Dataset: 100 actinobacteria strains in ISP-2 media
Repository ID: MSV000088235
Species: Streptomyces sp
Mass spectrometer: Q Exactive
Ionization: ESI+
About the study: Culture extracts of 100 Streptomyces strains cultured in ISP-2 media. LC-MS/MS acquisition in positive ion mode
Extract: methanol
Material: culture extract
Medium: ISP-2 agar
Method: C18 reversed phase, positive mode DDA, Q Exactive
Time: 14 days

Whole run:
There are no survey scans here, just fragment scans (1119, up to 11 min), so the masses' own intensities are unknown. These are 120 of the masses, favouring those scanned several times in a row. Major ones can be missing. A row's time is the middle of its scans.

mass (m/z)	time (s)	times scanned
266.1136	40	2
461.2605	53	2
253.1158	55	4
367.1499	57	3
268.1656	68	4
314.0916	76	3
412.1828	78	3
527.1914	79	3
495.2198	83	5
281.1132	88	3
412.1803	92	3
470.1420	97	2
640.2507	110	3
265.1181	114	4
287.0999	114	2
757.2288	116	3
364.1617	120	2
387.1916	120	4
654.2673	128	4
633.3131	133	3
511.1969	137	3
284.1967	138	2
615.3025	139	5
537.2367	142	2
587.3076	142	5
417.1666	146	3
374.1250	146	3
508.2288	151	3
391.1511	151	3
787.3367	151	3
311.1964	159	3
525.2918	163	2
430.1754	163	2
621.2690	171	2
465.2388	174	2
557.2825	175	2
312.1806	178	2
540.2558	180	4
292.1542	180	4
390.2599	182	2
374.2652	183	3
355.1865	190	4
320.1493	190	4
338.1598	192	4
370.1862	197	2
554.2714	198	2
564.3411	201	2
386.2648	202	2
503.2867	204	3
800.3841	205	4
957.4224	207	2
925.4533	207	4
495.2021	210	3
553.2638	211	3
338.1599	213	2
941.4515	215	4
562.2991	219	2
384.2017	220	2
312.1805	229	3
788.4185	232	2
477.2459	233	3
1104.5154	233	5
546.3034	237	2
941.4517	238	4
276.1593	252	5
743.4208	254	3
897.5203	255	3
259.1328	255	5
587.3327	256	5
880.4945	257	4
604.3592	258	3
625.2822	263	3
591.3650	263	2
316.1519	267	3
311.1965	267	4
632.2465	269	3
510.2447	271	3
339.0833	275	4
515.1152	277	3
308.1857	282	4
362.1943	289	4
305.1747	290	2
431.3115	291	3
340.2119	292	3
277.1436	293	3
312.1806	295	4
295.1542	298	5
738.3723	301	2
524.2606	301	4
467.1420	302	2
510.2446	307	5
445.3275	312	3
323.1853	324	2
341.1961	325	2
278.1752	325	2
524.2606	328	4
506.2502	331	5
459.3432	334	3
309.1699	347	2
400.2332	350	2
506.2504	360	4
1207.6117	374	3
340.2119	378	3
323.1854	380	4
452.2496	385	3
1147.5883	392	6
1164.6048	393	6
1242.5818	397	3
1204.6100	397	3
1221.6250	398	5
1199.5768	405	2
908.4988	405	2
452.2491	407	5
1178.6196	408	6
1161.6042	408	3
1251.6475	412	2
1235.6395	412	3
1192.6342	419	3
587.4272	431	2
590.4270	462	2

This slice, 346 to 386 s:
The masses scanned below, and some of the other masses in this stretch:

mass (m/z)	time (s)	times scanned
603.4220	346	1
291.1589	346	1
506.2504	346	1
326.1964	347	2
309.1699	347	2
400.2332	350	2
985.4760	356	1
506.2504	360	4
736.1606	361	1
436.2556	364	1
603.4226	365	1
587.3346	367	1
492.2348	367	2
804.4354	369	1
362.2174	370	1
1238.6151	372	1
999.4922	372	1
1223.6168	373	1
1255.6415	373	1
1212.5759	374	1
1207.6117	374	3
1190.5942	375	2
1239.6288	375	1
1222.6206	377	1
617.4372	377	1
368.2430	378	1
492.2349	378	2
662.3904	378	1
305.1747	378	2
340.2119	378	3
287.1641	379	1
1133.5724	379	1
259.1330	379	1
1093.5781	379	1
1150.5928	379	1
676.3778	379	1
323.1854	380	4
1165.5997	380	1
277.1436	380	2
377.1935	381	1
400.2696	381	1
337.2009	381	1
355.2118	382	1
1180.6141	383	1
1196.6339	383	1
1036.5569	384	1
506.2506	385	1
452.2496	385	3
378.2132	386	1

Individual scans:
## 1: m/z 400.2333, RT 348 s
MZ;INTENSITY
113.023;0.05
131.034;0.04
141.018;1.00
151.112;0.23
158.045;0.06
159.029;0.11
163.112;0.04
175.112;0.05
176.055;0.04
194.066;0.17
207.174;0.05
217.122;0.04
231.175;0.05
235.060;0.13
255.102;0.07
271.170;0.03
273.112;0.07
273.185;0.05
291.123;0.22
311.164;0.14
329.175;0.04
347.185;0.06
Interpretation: Likely formula C20H30O7 ([M+NH4]+, ion C20H34NO7+). Confidence 0.99. Class: Organooxygen compounds.
Peak assignments:
  113.023: C5H5O3+
  131.034: C5H7O4+
  141.018: C6H5O4+
  151.112: C10H15O+
  158.045: C6H8NO4+
  159.029: C6H7O5+
  175.112: C12H15O+
  194.066: C6H12NO6+
  207.174: C14H23O+ loss of C6H11NO6
  231.175: C16H23O+ loss of C4H11NO6
  273.185: C18H25O2+
  311.164: C20H23O3+
  329.175: C20H25O4+
  347.185: C20H27O5+ loss of 2 H2O + NH3

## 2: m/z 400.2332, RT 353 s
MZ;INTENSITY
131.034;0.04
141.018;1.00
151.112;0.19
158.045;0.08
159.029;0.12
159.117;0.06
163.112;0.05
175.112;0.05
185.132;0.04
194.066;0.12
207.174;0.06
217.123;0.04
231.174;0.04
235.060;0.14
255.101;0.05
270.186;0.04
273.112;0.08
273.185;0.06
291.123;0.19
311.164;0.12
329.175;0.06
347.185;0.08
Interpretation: Likely formula C20H30O7 ([M+NH4]+, ion C20H34NO7+). Confidence 0.98. Class: Organooxygen compounds.
Peak assignments:
  131.034: C5H7O4+
  141.018: C6H5O4+
  151.112: C10H15O+
  158.045: C6H8NO4+
  159.029: C6H7O5+
  159.117: C12H15+
  163.112: C11H15O+
  175.112: C12H15O+
  185.132: C14H17+
  194.066: C6H12NO6+
  207.174: C14H23O+ loss of C6H11NO6
  217.123: C14H17O2+
  231.174: C16H23O+ loss of C4H11NO6
  273.185: C18H25O2+
  311.164: C20H23O3+
  329.175: C20H25O4+
  347.185: C20H27O5+ loss of 2 H2O + NH3

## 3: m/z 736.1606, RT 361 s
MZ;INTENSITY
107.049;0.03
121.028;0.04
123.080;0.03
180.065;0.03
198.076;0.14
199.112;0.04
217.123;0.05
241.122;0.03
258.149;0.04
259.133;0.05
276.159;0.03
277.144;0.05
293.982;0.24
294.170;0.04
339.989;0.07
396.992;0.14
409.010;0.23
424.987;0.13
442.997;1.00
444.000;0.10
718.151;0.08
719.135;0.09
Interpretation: Candidate ion formulas, none certain: C34H30N3O16+ 0.13.

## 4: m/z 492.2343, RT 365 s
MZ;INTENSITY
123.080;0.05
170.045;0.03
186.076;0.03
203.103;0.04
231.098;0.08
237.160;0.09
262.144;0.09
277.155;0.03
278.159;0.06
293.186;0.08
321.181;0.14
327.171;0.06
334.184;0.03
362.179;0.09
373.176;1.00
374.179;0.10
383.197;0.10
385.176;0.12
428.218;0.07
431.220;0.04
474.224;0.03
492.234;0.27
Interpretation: Likely formula C24H33N3O8 ([M+H]+, ion C24H34N3O8+). Confidence 0.86. Class: Carboxylic acids and derivatives.
Peak assignments:
  123.080: C8H11O+
  231.098: C9H15N2O5+
  237.160: C13H21N2O2+
  262.144: C15H20NO3+
  278.159: C12H24NO6+
  293.186: C16H25N2O3+ loss of C8H9NO5
  321.181: C17H25N2O4+ loss of C7H9NO4
  327.171: C19H23N2O3+ loss of C5H11NO5
  362.179: C16H28NO8+ loss of C8H6N2
  373.176: C20H25N2O5+ loss of C4H9NO3
  383.197: C22H27N2O4+ loss of C2H7NO4
  385.176: C21H25N2O5+ loss of C3H9NO3
  428.218: C23H30N3O5+ loss of CH2O2 + H2O
  492.234: C24H34N3O8+ (precursor)

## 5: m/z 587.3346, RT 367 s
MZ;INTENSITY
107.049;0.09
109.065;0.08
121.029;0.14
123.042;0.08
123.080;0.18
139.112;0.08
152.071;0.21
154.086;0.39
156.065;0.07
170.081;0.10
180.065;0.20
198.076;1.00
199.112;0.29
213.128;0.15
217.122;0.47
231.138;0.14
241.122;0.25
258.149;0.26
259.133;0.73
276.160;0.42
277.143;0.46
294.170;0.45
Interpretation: Best ion formula, uncertain: C32H47N2O8+. Confidence 0.82.
Peak assignments:
  107.049: C7H7O+
  109.065: C7H9O+
  121.029: C7H5O2+
  123.080: C8H11O+
  139.112: C9H15O+
  152.071: C8H10NO2+
  154.086: C8H12NO2+
  156.065: C7H10NO3+
  170.081: C8H12NO3+
  180.065: C9H10NO3+
  198.076: C9H12NO4+
  199.112: C14H15O+
  213.128: C15H17O+
  217.122: C14H17O2+
  231.138: C15H19O2+
  241.122: C16H17O2+
  258.149: C16H20NO2+
  259.133: C16H19O3+
  276.160: C16H22NO3+
  277.143: C16H21O4+
  294.170: C16H24NO4+

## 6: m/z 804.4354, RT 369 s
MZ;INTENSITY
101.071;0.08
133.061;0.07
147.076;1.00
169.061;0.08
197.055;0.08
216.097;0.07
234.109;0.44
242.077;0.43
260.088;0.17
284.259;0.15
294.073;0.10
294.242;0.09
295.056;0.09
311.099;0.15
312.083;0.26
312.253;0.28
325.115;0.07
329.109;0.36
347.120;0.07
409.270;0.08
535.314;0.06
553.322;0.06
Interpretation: By mass alone: 169.061 C7H9N2O3+, 147.076 C5H11N2O3+, 101.071 C4H9N2O+.

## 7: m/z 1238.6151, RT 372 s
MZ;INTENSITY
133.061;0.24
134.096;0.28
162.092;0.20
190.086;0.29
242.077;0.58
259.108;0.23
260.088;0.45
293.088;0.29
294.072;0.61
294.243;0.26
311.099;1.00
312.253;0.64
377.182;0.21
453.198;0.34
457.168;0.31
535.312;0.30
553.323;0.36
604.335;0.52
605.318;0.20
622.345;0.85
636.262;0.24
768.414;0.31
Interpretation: Best ion formula, uncertain: C58H96NO27+. Confidence 0.55.
Peak assignments:
  162.092: C10H12NO+
  190.086: C11H12NO2+
  242.077: C11H14O6+•
  260.088: C11H16O7+•
  293.088: C11H17O9+
  294.072: C14H14O7+•
  294.243: C18H32NO2+
  311.099: C11H19O10+
  312.253: C18H34NO3+
  377.182: C17H29O9+
  453.198: C19H33O12+
  457.168: C21H29O11+
  768.414: C39H62NO14+

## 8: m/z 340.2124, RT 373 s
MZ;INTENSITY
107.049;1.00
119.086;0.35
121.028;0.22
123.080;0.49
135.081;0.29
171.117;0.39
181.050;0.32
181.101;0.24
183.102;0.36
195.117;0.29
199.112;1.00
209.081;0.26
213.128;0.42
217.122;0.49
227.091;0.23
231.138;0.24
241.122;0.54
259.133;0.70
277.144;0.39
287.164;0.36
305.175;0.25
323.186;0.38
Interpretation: Ion formula C18H30NO5+; adduct and structure open. Confidence 0.99.
Peak assignments:
  107.049: C7H7O+
  119.086: C9H11+
  121.028: C7H5O2+
  123.080: C8H11O+
  135.081: C9H11O+
  171.117: C13H15+
  181.050: C9H9O4+ loss of C9H21NO
  181.101: C14H13+
  183.102: C10H15O3+ loss of C8H15NO2
  195.117: C15H15+
  209.081: C11H13O4+ loss of C7H17NO
  213.128: C15H17O+
  227.091: C11H15O5+ loss of C7H15N
  231.138: C15H19O2+
  241.122: C16H17O2+
  259.133: C16H19O3+
  277.144: C16H21O4+
  287.164: C18H23O3+ loss of 2 H2O + NH3
  305.175: C18H25O4+ loss of H2O + NH3
  323.186: C18H27O5+ loss of NH3

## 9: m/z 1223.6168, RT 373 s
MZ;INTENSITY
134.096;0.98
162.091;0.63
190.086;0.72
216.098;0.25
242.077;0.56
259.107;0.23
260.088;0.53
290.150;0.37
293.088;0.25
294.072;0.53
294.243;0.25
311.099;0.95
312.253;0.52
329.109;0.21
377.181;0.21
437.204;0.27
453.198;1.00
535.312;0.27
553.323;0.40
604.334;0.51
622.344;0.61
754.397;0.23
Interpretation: By mass alone: 134.096 C9H12N+.

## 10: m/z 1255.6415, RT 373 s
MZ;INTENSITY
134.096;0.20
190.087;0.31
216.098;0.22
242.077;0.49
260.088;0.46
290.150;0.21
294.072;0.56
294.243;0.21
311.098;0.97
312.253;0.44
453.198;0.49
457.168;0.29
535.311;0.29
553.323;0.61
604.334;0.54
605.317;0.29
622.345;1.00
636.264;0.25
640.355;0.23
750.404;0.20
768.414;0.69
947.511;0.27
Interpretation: By mass alone: 134.096 C9H12N+.

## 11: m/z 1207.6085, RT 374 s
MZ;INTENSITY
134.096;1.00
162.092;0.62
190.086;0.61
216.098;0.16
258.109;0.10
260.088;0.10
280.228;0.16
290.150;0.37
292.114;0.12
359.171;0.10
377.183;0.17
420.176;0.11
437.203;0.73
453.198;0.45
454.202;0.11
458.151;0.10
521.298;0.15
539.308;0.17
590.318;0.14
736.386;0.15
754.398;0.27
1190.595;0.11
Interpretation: By mass alone: 134.096 C9H12N+.

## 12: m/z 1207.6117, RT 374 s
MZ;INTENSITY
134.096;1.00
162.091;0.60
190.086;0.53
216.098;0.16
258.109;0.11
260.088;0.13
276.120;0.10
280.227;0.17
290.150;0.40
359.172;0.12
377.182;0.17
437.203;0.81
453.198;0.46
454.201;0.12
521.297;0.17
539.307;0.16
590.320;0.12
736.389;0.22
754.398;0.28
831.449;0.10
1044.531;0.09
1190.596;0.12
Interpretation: By mass alone: 134.096 C9H12N+.

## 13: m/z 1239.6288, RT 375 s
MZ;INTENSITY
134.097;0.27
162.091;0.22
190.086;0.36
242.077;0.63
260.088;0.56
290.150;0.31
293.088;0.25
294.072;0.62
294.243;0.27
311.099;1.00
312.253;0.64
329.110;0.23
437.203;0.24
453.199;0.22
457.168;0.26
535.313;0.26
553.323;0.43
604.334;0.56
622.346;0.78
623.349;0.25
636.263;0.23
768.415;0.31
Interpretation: By mass alone: 134.097 C9H12N+.

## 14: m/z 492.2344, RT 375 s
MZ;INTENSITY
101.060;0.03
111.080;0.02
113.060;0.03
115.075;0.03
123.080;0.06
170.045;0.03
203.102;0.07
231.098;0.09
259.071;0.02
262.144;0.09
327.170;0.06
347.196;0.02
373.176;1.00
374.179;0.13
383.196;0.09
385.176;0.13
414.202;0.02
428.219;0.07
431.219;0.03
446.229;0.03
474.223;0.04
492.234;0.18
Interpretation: Likely formula C24H33N3O8 ([M+H]+, ion C24H34N3O8+). Confidence 0.88. Class: Carboxylic acids and derivatives.
Peak assignments:
  123.080: C8H11O+
  203.102: C8H15N2O4+
  231.098: C9H15N2O5+
  262.144: C15H20NO3+
  327.170: C19H23N2O3+ loss of C5H11NO5
  373.176: C20H25N2O5+ loss of C4H9NO3
  383.196: C22H27N2O4+ loss of C2H7NO4
  385.176: C21H25N2O5+ loss of C3H9NO3
  428.219: C23H30N3O5+ loss of CH2O2 + H2O
  492.234: C24H34N3O8+ (precursor)

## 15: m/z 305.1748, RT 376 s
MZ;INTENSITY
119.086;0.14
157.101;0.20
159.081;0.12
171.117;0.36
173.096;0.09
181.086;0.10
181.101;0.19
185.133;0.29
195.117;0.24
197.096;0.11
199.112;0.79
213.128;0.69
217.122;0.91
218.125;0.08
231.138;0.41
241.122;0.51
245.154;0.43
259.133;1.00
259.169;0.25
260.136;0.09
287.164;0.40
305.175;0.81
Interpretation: Ion formula C18H25O4+; adduct and structure open. Confidence 1.00.
Peak assignments:
  119.086: C9H11+ loss of C9H14O4
  157.101: C12H13+ loss of C6H12O4
  159.081: C11H11O+ loss of C7H14O3
  171.117: C13H15+ loss of C5H10O4
  173.096: C12H13O+ loss of C6H12O3
  181.086: C10H13O3+ loss of C8H12O
  185.133: C14H17+ loss of C4H8O4
  195.117: C15H15+
  199.112: C14H15O+ loss of C4H10O3
  213.128: C15H17O+ loss of C3H8O3
  217.122: C14H17O2+ loss of C4H8O2
  231.138: C15H19O2+ loss of C3H6O2
  241.122: C16H17O2+
  245.154: C16H21O2+ loss of C2H4O2
  259.133: C16H19O3+ loss of C2H6O
  259.169: C17H23O2+ loss of CH2O2
  287.164: C18H23O3+ loss of H2O
  305.175: C18H25O4+ (precursor)

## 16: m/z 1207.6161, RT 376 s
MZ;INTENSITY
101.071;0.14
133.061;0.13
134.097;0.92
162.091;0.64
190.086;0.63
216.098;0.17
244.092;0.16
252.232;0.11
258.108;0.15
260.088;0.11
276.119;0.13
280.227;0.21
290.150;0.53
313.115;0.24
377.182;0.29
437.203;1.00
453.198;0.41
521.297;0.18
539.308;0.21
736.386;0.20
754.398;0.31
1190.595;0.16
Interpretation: By mass alone: 134.097 C9H12N+, 101.071 C4H9N2O+.

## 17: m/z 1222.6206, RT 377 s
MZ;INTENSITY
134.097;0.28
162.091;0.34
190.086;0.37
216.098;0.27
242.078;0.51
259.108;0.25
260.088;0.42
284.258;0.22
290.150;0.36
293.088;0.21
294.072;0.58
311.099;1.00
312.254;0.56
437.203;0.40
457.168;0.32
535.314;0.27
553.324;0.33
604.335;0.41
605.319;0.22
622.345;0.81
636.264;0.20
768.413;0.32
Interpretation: Best ion formula, uncertain: C58H96NO26+. Confidence 0.56.
Peak assignments:
  162.091: C10H12NO+
  190.086: C11H12NO2+
  242.078: C11H14O6+•
  260.088: C11H16O7+•
  284.258: C17H34NO2+
  290.150: C17H22O4+•
  293.088: C11H17O9+
  294.072: C14H14O7+•
  311.099: C11H19O10+
  312.254: C18H34NO3+
  437.203: C19H33O11+
  457.168: C31H23NO3+•

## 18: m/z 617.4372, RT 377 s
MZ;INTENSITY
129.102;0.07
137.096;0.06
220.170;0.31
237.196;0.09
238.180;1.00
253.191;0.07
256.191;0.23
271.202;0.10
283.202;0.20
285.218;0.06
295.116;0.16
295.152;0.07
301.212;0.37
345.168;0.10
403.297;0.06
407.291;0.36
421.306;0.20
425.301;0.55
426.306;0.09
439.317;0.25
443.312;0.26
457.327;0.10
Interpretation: Candidate ion formulas, none certain: C33H57N6O5+ 0.09. By mass alone: 137.096 C9H13O+, 129.102 C6H13N2O+.

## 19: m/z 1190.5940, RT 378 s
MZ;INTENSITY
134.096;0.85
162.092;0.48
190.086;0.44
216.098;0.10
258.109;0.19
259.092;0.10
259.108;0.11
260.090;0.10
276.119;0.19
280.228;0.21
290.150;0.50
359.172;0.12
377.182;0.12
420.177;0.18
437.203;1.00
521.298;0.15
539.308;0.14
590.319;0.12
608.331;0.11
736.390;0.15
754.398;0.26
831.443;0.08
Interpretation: Best ion formula, uncertain: C57H92NO25+. Confidence 0.53.
Peak assignments:
  162.092: C10H12NO+
  190.086: C11H12NO2+
  258.109: C12H18O6+•
  280.228: C17H30NO2+
  290.150: C17H22O4+•
  359.172: C17H27O8+
  377.182: C17H29O9+
  420.177: C32H22N+
  437.203: C19H33O11+
  736.390: C38H58NO13+
  831.443: C34H71O22+

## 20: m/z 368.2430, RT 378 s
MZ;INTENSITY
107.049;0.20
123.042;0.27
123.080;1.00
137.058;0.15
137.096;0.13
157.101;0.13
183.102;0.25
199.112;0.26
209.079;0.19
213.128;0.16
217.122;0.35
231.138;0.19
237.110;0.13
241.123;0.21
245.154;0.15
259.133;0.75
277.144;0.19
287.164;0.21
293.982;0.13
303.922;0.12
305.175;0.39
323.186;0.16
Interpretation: Ion formula C20H34NO5+; adduct and structure open. Confidence 0.97.
Peak assignments:
  107.049: C7H7O+
  123.080: C8H11O+
  137.096: C9H13O+
  157.101: C12H13+
  183.102: C10H15O3+ loss of C10H19NO2
  199.112: C14H15O+
  287.164: C18H23O3+
  305.175: C18H25O4+
  323.186: C18H27O5+ loss of C2H7N

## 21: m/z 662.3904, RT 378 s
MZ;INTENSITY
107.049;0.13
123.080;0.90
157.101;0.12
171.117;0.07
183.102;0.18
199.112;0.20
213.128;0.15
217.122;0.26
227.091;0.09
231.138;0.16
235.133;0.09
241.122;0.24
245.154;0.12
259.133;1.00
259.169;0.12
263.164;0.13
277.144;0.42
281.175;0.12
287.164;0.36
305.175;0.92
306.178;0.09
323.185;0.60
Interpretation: Best ion formula, uncertain: C36H56NO10+. Confidence 0.54.
Peak assignments:
  107.049: C7H7O+
  123.080: C8H11O+
  157.101: C12H13+
  171.117: C13H15+
  183.102: C10H15O3+
  199.112: C14H15O+
  213.128: C15H17O+
  217.122: C14H17O2+
  227.091: C11H15O5+
  231.138: C15H19O2+
  235.133: C14H19O3+
  241.122: C16H17O2+
  245.154: C16H21O2+
  259.133: C16H19O3+
  259.169: C17H23O2+
  263.164: C16H23O3+
  277.144: C16H21O4+
  281.175: C16H25O4+
  287.164: C18H23O3+
  305.175: C18H25O4+
  323.185: C18H27O5+

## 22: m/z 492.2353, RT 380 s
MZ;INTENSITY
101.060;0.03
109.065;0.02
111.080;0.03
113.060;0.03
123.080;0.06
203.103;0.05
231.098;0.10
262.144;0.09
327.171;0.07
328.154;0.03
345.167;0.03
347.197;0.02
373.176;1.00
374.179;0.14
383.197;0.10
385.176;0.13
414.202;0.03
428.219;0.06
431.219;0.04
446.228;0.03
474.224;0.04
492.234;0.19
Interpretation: Likely formula C24H33N3O8 ([M+H]+, ion C24H34N3O8+). Confidence 0.88. Class: Carboxylic acids and derivatives.
Peak assignments:
  123.080: C8H11O+
  203.103: C8H15N2O4+
  231.098: C9H15N2O5+
  262.144: C15H20NO3+
  327.171: C19H23N2O3+ loss of C5H11NO5
  373.176: C20H25N2O5+ loss of C4H9NO3
  383.197: C22H27N2O4+ loss of C2H7NO4
  385.176: C21H25N2O5+ loss of C3H9NO3
  428.219: C23H30N3O5+ loss of CH2O2 + H2O
  474.224: C24H32N3O7+ loss of H2O
  492.234: C24H34N3O8+ (precursor)

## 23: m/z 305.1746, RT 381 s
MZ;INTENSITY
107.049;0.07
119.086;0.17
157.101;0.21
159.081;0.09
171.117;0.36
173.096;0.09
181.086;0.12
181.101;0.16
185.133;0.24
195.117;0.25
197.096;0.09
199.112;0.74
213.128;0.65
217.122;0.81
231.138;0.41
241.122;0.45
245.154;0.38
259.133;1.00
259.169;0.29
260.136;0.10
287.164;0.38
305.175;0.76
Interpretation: Ion formula C18H25O4+; adduct and structure open. Confidence 1.00.
Peak assignments:
  107.049: C7H7O+ loss of C11H18O3
  119.086: C9H11+ loss of C9H14O4
  157.101: C12H13+ loss of C6H12O4
  159.081: C11H11O+ loss of C7H14O3
  171.117: C13H15+ loss of C5H10O4
  173.096: C12H13O+ loss of C6H12O3
  181.086: C10H13O3+ loss of C8H12O
  185.133: C14H17+ loss of C4H8O4
  195.117: C15H15+
  199.112: C14H15O+ loss of C4H10O3
  213.128: C15H17O+ loss of C3H8O3
  217.122: C14H17O2+ loss of C4H8O2
  231.138: C15H19O2+ loss of C3H6O2
  241.122: C16H17O2+
  245.154: C16H21O2+ loss of C2H4O2
  259.133: C16H19O3+ loss of C2H6O
  259.169: C17H23O2+ loss of CH2O2
  287.164: C18H23O3+ loss of H2O
  305.175: C18H25O4+ (precursor)

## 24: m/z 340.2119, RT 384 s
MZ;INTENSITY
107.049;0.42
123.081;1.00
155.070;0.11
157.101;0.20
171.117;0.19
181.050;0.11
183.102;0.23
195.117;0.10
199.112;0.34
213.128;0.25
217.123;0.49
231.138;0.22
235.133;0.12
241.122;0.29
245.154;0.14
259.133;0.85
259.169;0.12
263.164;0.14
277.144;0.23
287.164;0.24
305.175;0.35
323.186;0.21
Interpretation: Ion formula C18H30NO5+; adduct and structure open. Confidence 0.99.
Peak assignments:
  107.049: C7H7O+
  123.081: C8H11O+
  155.070: C8H11O3+ loss of C10H19NO2
  157.101: C12H13+
  171.117: C13H15+
  181.050: C9H9O4+ loss of C9H21NO
  183.102: C10H15O3+ loss of C8H15NO2
  195.117: C15H15+
  213.128: C15H17O+
  231.138: C15H19O2+
  235.133: C14H19O3+ loss of C4H11NO2
  241.122: C16H17O2+
  245.154: C16H21O2+
  259.133: C16H19O3+
  259.169: C17H23O2+
  263.164: C16H23O3+ loss of C2H7NO2
  277.144: C16H21O4+
  287.164: C18H23O3+ loss of 2 H2O + NH3
  305.175: C18H25O4+ loss of H2O + NH3
  323.186: C18H27O5+ loss of NH3

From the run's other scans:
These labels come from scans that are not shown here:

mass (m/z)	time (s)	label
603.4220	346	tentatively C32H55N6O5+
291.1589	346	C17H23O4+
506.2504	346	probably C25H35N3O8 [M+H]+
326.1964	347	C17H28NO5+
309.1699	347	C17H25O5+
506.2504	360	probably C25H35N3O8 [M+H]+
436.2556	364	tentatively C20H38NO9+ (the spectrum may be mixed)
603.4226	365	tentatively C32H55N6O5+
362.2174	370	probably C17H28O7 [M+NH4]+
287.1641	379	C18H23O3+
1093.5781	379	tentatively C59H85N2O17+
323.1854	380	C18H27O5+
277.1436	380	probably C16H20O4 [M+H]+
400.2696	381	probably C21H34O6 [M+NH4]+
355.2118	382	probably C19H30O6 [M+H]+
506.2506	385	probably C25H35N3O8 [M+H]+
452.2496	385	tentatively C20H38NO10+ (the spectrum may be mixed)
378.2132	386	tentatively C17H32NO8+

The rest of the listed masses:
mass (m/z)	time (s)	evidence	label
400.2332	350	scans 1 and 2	probably C20H30O7 [M+NH4]+
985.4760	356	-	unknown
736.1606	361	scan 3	unknown
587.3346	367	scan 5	tentatively C32H47N2O8+
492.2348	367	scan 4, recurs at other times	probably C24H33N3O8 [M+H]+ (perhaps background, or a peak's tail)
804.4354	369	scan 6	unknown
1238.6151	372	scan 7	tentatively C58H96NO27+
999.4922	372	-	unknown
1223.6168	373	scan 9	unknown
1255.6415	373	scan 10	unknown
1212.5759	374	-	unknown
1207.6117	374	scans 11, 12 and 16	unknown
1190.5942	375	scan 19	tentatively C57H92NO25+
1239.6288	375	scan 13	unknown
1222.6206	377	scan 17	tentatively C58H96NO26+
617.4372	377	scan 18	unknown
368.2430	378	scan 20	C20H34NO5+
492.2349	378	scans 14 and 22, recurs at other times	probably C24H33N3O8 [M+H]+ (perhaps background, or a peak's tail)
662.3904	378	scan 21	tentatively C36H56NO10+
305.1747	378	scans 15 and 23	C18H25O4+
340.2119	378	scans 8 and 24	C18H30NO5+
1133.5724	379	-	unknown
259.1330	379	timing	probably [M+H-H2O]+ of the molecule that gives 277.1436 (C16H20O4)
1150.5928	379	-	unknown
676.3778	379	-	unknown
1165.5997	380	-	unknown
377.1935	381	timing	probably [M+Na]+ of the molecule that gives 355.2118 (C19H30O6)
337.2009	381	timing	probably [M+H-H2O]+ of the molecule that gives 355.2118 (C19H30O6)
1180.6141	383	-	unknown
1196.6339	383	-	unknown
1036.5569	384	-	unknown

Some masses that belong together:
- At 380 s, 2 masses probably come from one molecule, C16H20O4: 277.1436 [M+H]+ and 259.1330 [M+H-H2O]+.
- At 382 s, 3 masses probably come from one molecule, C19H30O6: 355.2118 [M+H]+, 377.1935 [M+Na]+ and 337.2009 [M+H-H2O]+.